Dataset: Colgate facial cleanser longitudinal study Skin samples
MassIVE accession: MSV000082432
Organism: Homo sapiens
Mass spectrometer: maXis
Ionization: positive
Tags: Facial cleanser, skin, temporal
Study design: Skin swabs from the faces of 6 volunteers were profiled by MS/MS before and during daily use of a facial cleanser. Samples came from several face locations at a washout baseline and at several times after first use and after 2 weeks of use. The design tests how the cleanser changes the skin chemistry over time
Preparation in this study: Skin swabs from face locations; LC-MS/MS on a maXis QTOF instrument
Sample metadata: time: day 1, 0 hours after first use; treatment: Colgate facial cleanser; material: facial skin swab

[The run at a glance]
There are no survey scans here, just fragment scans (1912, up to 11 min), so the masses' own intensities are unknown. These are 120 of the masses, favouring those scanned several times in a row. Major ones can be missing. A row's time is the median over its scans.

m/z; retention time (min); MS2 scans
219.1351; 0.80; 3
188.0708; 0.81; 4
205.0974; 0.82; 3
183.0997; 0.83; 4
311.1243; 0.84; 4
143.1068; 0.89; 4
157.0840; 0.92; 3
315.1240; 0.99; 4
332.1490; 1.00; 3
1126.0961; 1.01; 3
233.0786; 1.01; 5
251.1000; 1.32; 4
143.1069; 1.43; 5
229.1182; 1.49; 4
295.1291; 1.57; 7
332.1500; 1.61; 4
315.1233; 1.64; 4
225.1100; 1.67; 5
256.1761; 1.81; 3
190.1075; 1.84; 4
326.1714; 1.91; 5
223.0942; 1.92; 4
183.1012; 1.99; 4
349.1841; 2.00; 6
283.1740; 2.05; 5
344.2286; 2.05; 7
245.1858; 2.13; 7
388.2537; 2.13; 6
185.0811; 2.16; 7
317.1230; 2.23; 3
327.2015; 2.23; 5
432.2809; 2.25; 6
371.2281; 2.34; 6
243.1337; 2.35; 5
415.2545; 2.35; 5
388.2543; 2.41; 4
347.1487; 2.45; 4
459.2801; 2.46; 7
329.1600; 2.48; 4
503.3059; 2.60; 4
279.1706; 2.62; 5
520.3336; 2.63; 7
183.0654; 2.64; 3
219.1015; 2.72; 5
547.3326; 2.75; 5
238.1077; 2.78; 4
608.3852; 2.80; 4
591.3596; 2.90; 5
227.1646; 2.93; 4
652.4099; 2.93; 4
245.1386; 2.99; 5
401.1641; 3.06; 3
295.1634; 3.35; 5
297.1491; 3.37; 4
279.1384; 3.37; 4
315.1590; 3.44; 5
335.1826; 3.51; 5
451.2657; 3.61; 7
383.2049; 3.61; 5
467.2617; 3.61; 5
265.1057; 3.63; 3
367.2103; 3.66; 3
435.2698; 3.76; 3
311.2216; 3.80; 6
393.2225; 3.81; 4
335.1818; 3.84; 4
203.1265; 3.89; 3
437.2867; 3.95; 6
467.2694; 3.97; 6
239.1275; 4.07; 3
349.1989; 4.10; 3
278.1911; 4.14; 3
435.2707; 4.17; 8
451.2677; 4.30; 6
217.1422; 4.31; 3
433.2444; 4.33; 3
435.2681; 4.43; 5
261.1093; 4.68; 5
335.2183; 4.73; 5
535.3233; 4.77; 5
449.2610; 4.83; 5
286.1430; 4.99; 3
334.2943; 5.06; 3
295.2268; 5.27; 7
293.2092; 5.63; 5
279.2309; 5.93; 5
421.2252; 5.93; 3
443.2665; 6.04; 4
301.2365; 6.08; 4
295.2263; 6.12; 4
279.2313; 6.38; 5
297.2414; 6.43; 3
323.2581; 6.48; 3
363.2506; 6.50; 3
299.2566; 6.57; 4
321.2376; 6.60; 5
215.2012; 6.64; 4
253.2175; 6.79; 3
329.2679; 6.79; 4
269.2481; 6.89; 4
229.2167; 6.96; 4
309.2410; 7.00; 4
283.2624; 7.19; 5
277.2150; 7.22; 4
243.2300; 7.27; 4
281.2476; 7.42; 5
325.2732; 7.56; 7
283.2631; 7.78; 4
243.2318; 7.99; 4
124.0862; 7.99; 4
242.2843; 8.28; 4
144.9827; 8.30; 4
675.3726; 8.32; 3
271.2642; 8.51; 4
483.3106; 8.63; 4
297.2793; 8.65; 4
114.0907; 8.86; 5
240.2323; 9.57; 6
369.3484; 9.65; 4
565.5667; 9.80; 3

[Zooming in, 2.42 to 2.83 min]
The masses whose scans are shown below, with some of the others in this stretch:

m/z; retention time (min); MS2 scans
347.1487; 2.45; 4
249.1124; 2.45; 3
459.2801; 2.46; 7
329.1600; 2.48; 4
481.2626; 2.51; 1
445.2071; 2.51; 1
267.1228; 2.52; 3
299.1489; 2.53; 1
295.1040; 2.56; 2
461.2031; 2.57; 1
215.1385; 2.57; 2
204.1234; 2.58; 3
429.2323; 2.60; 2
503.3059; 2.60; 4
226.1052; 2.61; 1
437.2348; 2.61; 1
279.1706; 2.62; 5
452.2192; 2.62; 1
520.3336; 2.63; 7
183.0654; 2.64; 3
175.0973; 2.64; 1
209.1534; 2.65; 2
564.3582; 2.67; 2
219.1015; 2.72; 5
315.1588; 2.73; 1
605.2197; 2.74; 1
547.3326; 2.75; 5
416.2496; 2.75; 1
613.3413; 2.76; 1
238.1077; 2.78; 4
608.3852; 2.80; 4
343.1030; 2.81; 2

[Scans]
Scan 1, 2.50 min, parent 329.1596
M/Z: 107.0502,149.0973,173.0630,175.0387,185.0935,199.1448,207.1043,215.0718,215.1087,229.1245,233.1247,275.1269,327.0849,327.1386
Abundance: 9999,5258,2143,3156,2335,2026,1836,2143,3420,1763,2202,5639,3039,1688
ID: Ion formula probably C16H25O7+.

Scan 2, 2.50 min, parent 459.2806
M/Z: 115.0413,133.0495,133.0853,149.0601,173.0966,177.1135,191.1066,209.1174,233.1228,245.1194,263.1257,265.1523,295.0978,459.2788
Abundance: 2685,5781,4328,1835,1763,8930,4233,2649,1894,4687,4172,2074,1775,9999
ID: Composition C20H43O11+; not identified further. A better scan would help confirm this.

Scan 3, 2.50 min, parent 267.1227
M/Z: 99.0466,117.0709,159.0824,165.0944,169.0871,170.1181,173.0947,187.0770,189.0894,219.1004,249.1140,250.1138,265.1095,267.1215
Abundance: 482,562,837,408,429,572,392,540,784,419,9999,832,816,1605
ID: Composition C14H19O5+; not identified further. A better scan would help confirm this.

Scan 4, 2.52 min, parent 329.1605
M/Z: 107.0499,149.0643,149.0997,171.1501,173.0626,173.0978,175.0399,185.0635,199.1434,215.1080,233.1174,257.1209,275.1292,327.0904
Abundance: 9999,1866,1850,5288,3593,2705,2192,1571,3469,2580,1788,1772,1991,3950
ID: Ion formula probably C16H25O7+. A better scan would help confirm this. Some main peaks are unassigned, so the spectrum may be mixed.

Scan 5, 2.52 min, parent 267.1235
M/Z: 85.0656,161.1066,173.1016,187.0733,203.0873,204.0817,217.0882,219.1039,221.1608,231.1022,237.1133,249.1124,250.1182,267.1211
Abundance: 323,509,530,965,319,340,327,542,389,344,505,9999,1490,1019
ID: Likely formula C14H18O5 ([M+H]+, ion C14H19O5+). A better scan would help confirm this.
Peak assignments:
m/z 237.1133 C13H17O4+ loss of CH2O
m/z 249.1124 C14H17O4+ loss of H2O
m/z 267.1211 precursor

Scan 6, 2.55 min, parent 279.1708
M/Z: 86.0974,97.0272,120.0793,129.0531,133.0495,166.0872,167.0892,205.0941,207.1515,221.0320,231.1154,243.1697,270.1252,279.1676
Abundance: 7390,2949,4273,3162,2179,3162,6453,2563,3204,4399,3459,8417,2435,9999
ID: Composition C15H23N2O3+; not identified further. A better scan would help confirm this.

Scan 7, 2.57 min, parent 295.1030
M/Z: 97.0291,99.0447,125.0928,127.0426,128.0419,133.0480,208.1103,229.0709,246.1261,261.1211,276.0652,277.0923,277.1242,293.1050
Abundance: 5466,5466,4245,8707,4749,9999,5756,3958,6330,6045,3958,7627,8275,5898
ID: Ion formula probably C11H19O9+. A better scan would help confirm this. Some main peaks are unassigned, so the spectrum may be mixed.

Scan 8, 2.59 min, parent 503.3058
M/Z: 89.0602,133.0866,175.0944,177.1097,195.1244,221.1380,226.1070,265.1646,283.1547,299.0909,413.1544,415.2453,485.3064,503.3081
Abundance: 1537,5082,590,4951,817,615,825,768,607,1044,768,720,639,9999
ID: [M+H]+ of C22H46O12, probably undecaethylene glycol, OCCOCCOCCOCCOCCOCCOCCOCCOCCOCCOCCO.

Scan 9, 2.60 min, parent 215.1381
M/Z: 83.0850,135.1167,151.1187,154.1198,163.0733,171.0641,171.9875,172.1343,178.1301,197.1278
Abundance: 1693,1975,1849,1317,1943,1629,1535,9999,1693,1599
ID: Ion formula probably C10H19N2O3+.
Peak assignments:
m/z 83.0850 C6H11+
m/z 172.1343 C9H18NO2+ loss of HNCO
m/z 197.1278 C10H17N2O2+ loss of H2O
Possible structures for C10H20N2O4 [M+H-H2O]+ (probability):
Mebutamate, CCC(C)C(C)(COC(N)=O)COC(N)=O (21%)
none of these (79%)

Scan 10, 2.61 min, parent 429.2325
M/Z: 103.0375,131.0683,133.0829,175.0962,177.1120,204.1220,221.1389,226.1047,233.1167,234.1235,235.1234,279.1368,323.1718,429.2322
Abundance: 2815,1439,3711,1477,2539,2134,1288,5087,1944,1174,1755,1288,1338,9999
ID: Ion formula probably C18H37O11+. A better scan would help confirm this.

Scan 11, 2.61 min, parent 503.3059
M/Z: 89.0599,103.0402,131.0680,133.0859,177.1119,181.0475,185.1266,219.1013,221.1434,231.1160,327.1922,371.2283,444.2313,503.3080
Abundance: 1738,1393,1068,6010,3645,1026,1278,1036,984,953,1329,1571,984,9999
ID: [M+H]+ of C22H46O12, probably undecaethylene glycol, OCCOCCOCCOCCOCCOCCOCCOCCOCCOCCOCCO.

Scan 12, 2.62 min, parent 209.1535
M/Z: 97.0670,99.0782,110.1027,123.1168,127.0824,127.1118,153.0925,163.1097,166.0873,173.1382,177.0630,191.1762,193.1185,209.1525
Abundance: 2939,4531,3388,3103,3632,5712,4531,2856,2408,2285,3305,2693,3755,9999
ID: Ion formula probably C13H21O2+. Some main peaks are unassigned, so the spectrum may be mixed.

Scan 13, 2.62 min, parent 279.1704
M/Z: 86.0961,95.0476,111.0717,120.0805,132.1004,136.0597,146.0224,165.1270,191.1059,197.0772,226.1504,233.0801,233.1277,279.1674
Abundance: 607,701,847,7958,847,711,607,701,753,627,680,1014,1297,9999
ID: Likely formula C15H22N2O3 ([M+H]+, ion C15H23N2O3+). Class: Carboxylic acids and derivatives.
Peak assignments:
m/z 86.0961 C5H12N+
m/z 120.0805 C8H10N+
m/z 132.1004 C6H14NO2+
m/z 165.1270 C11H17O+
m/z 191.1059 C12H15O2+ loss of C3H8N2O
m/z 233.1277 C13H17N2O2+ loss of C2H6O
m/z 279.1674 precursor

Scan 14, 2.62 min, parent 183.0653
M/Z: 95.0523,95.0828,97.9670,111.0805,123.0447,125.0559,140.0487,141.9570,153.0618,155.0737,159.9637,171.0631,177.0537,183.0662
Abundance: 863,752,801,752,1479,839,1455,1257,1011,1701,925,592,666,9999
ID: Composition C9H11O4+; not identified further. A better scan would help confirm this.

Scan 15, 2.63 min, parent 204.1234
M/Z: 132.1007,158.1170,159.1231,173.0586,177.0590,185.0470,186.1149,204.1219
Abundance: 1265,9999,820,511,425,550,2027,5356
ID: Composition C9H18NO4+; not identified further. Class: Carboxylic acids and derivatives. A better scan would help confirm this.
Peak assignments:
m/z 132.1007 C6H14NO2+ loss of C3H4O2
m/z 158.1170 C8H16NO2+ loss of CH2O2
m/z 204.1219 precursor

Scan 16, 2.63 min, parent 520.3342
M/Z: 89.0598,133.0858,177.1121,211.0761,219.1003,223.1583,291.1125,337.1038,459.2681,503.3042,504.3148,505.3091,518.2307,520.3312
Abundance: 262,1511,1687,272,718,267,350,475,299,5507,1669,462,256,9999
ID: Appears at about the same time as scan 8, and the two masses fit one molecule, C22H46O12, as [M+H]+ there and [M+NH4]+ here. [M+NH4]+ of C22H46O12, probably undecaethylene glycol, OCCOCCOCCOCCOCCOCCOCCOCCOCCOCCOCCO. Class: Organooxygen compounds.
Peak assignments:
m/z 89.0598 C4H9O2+ (*CCOCCO)
m/z 133.0858 C6H13O3+ (*CCOCCOCCO)
m/z 177.1121 C8H17O4+ (*CCOCCOCCOCCO)
m/z 211.0761 C14H11O2+
m/z 219.1003 C13H15O3+
m/z 503.3042 C22H47O12+ loss of NH3
m/z 520.3312 precursor
Possible structures for C22H46O12 [M+NH4]+ (probability):
undecaethylene glycol, OCCOCCOCCOCCOCCOCCOCCOCCOCCOCCOCCO (81%)
none of these (19%)

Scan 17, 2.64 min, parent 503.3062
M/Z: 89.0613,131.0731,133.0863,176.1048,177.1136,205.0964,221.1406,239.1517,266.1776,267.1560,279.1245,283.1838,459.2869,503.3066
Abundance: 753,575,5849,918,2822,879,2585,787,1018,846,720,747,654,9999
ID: [M+H]+ of C22H46O12, probably undecaethylene glycol, OCCOCCOCCOCCOCCOCCOCCOCCOCCOCCOCCO.

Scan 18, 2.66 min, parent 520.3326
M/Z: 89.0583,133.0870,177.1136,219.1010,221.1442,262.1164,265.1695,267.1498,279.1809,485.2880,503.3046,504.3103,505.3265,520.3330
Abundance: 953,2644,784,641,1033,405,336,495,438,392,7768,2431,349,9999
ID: Comes out with scan 8, and together they fit one molecule, C22H46O12, as [M+H]+ there and [M+NH4]+ here. [M+NH4]+ of C22H46O12, probably undecaethylene glycol, OCCOCCOCCOCCOCCOCCOCCOCCOCCOCCOCCO. Class: Organooxygen compounds.
Peak assignments:
m/z 89.0583 C4H9O2+ (*CCOCCO)
m/z 133.0870 C6H13O3+ (*CCOCCOCCO)
m/z 219.1010 C13H15O3+
m/z 279.1809 C13H27O6+
m/z 503.3046 C22H47O12+ loss of NH3
m/z 520.3330 precursor
Possible structures for C22H46O12 [M+NH4]+ (probability):
undecaethylene glycol, OCCOCCOCCOCCOCCOCCOCCOCCOCCOCCOCCO (82%)
none of these (18%)

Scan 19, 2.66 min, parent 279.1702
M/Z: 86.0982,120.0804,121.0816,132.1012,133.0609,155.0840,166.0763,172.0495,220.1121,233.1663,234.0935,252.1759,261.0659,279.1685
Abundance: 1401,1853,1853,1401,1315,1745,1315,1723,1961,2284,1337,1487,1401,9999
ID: Ion formula probably C15H23N2O3+.

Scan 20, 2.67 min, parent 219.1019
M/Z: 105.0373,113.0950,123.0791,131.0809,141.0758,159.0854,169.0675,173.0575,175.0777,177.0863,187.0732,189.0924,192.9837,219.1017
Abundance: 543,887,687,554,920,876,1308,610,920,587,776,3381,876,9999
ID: Composition C13H15O3+; not identified further. A better scan would help confirm this.

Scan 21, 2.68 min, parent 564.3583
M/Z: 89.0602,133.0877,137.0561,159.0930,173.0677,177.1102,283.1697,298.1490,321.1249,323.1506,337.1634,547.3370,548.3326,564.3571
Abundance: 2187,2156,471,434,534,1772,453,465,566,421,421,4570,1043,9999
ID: Ion formula probably C24H54NO13+. A better scan would help confirm this.

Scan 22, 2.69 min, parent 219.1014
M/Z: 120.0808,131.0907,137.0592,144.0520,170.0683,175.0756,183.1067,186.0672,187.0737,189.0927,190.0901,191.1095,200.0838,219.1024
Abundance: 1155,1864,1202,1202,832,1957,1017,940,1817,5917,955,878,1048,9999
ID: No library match. No formula scored well.

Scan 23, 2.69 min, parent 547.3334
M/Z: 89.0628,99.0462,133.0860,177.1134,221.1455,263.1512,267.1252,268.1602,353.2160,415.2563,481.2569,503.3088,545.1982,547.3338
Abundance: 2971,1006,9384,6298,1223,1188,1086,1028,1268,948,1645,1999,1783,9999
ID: Tentatively dodecaethylene glycol, OCCOCCOCCOCCOCCOCCOCCOCCOCCOCCOCCOCCO (C24H50O13, [M+H]+).

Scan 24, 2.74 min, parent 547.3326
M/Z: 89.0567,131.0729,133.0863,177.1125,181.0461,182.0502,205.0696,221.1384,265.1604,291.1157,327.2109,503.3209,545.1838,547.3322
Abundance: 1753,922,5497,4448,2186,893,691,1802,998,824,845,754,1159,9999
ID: Tentatively dodecaethylene glycol, OCCOCCOCCOCCOCCOCCOCCOCCOCCOCCOCCOCCO (C24H50O13, [M+H]+).

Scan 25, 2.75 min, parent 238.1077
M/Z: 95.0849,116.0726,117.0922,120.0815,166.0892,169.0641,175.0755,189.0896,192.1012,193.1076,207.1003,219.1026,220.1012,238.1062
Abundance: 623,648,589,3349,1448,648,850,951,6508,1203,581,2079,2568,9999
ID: Tentatively N-lactoyl-phenylalanine, CC(O)C(=O)NC(Cc1ccccc1)C(=O)O (C12H15NO4, [M+H]+). Class: Carboxylic acids and derivatives.
Peak assignments:
m/z 95.0849 C7H11+
m/z 120.0815 C8H10N+
m/z 175.0755 C11H11O2+ loss of CH5NO2
m/z 192.1012 C11H14NO2+ loss of CH2O2
m/z 238.1062 precursor
Possible structures for C12H15NO4 [M+H]+ (probability):
N-lactoyl-phenylalanine, CC(O)C(=O)NC(Cc1ccccc1)C(=O)O (60%)
none of these (40%)

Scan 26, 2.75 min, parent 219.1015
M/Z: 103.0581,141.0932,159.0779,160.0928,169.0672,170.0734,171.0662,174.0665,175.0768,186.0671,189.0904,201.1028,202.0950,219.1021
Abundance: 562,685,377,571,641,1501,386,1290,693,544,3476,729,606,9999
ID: Ion formula probably C13H15O3+.
Peak assignments:
m/z 189.0904 C12H13O2+ loss of CH2O
m/z 219.1021 precursor
Possible structures for C13H14O3 [M+H]+ (probability):
3,6-dimethoxytricyclo[6.2.1.02,7]undeca-2,4,6-trien-11-one, COc1ccc(OC)c2c1C1CCC2C1=O (16%)
6,7-dimethoxy-3,4-dihydronaphthalene-1-carbaldehyde, COc1cc2c(cc1OC)C(C=O)=CCC2 (6%)
5,6-dimethoxy-2-isopropenylbenzofuran, C=C(C)c1cc2cc(OC)c(OC)cc2o1 (5%)
none of these (73%)

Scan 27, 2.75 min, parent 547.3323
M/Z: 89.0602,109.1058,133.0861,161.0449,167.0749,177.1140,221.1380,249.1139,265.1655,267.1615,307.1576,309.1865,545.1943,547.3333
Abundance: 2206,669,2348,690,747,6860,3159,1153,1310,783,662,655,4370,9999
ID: Ion formula probably C24H51O13+.

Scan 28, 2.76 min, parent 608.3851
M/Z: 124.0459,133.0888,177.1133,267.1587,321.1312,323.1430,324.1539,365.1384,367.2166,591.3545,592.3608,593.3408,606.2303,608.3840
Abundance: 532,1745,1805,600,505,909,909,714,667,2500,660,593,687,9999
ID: Ion formula probably C26H58NO14+.
Peak assignments:
m/z 177.1133 C8H17O4+
m/z 267.1587 C15H23O4+
m/z 321.1312 C17H21O6+
m/z 591.3545 C26H55O14+ loss of NH3
m/z 608.3840 precursor

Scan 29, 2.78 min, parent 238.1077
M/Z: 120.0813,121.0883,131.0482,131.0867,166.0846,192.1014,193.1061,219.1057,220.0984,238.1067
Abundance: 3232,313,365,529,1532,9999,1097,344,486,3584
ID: Tentatively N-lactoyl-phenylalanine, CC(O)C(=O)NC(Cc1ccccc1)C(=O)O (C12H15NO4, [M+H]+). Class: Carboxylic acids and derivatives.
Peak assignments:
m/z 120.0813 C8H10N+
m/z 131.0867 C10H11+
m/z 166.0846 C9H12NO2+ loss of C3H4O2
m/z 192.1014 C11H14NO2+ loss of CH2O2
m/z 238.1067 precursor
Possible structures for C12H15NO4 [M+H]+ (probability):
N-lactoyl-phenylalanine, CC(O)C(=O)NC(Cc1ccccc1)C(=O)O (60%)
3-hydroxypropionyl phenylalanine, O=C(CCO)NC(Cc1ccccc1)C(=O)O (7%)
none of these (33%)

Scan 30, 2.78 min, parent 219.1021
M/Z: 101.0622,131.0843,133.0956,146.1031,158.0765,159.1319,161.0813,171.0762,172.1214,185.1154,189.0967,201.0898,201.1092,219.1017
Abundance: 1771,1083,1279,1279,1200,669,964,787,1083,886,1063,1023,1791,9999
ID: Composition C13H15O3+; not identified further. A better scan would help confirm this.

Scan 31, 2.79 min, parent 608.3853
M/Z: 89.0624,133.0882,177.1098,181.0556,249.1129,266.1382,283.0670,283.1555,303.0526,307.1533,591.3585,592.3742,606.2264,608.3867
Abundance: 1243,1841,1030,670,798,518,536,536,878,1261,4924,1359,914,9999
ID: Composition C26H58NO14+; not identified further. A better scan would help confirm this.
Peak assignments:
m/z 249.1129 C14H17O4+
m/z 266.1382 C14H20NO4+
m/z 283.0670 C9H15O10+
m/z 307.1533 C17H23O5+
m/z 591.3585 C26H55O14+ loss of NH3
m/z 608.3867 precursor

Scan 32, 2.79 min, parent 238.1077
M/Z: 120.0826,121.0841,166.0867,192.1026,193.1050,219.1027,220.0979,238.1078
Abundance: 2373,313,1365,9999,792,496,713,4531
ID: Tentatively N-lactoyl-phenylalanine, CC(O)C(=O)NC(Cc1ccccc1)C(=O)O (C12H15NO4, [M+H]+). Class: Carboxylic acids and derivatives.
Peak assignments:
m/z 166.0867 C9H12NO2+ loss of C3H4O2
m/z 192.1026 C11H14NO2+ loss of CH2O2
m/z 220.0979 C12H14NO3+ loss of H2O
m/z 238.1078 precursor
Possible structures for C12H15NO4 [M+H]+ (probability):
N-lactoyl-phenylalanine, CC(O)C(=O)NC(Cc1ccccc1)C(=O)O (61%)
3-hydroxypropionyl phenylalanine, O=C(CCO)NC(Cc1ccccc1)C(=O)O (7%)
none of these (32%)

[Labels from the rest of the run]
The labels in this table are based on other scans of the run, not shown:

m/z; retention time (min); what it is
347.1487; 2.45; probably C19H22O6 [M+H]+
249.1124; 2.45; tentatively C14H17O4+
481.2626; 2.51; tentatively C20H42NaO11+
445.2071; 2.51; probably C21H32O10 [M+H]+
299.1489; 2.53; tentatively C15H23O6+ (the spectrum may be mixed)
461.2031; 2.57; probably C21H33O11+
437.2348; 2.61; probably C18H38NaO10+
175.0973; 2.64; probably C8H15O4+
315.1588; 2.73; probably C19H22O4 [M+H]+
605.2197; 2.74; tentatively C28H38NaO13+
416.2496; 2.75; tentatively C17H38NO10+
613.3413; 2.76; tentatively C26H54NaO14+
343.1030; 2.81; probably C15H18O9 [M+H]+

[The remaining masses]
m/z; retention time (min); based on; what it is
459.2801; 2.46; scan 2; probably C20H43O11+, in a PEG-type series, so probably a contaminant
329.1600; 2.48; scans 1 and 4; tentatively C16H25O7+
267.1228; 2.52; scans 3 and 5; probably C14H18O5 [M+H]+
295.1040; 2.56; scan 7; tentatively C11H19O9+ (the spectrum may be mixed)
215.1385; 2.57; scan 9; tentatively C10H19N2O3+
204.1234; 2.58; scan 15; probably C9H18NO4+
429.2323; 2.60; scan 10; tentatively C18H37O11+
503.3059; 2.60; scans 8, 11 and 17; likely undecaethylene glycol, C22H46O12 [M+H]+, usually a lab contaminant
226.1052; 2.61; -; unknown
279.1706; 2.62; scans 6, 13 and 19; probably C15H22N2O3 [M+H]+
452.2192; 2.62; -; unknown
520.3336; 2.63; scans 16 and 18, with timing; probably [M+NH4]+ of the molecule that gives 503.3059 (likely undecaethylene glycol), usually a lab contaminant
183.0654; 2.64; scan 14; probably C9H11O4+
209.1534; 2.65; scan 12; tentatively C13H21O2+ (the spectrum may be mixed)
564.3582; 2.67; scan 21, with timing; probably [M+NH4]+ of the molecule that gives 547.3326 (tentatively dodecaethylene glycol), usually a lab contaminant
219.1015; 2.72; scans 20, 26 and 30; probably C13H15O3+
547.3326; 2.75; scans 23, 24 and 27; tentatively dodecaethylene glycol, C24H50O13 [M+H]+, usually a lab contaminant
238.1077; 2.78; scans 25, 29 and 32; tentatively N-lactoyl-phenylalanine, C12H15NO4 [M+H]+
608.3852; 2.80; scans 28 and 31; tentatively C26H58NO14+

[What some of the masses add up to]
- At 2.60 min, 2 masses probably come from one molecule, likely undecaethylene glycol (C22H46O12), usually a lab contaminant: 503.3059 [M+H]+ and 520.3336 [M+NH4]+.
- At 2.75 min, 2 masses probably come from one molecule, tentatively dodecaethylene glycol (C24H50O13), usually a lab contaminant: 547.3326 [M+H]+ and 564.3582 [M+NH4]+.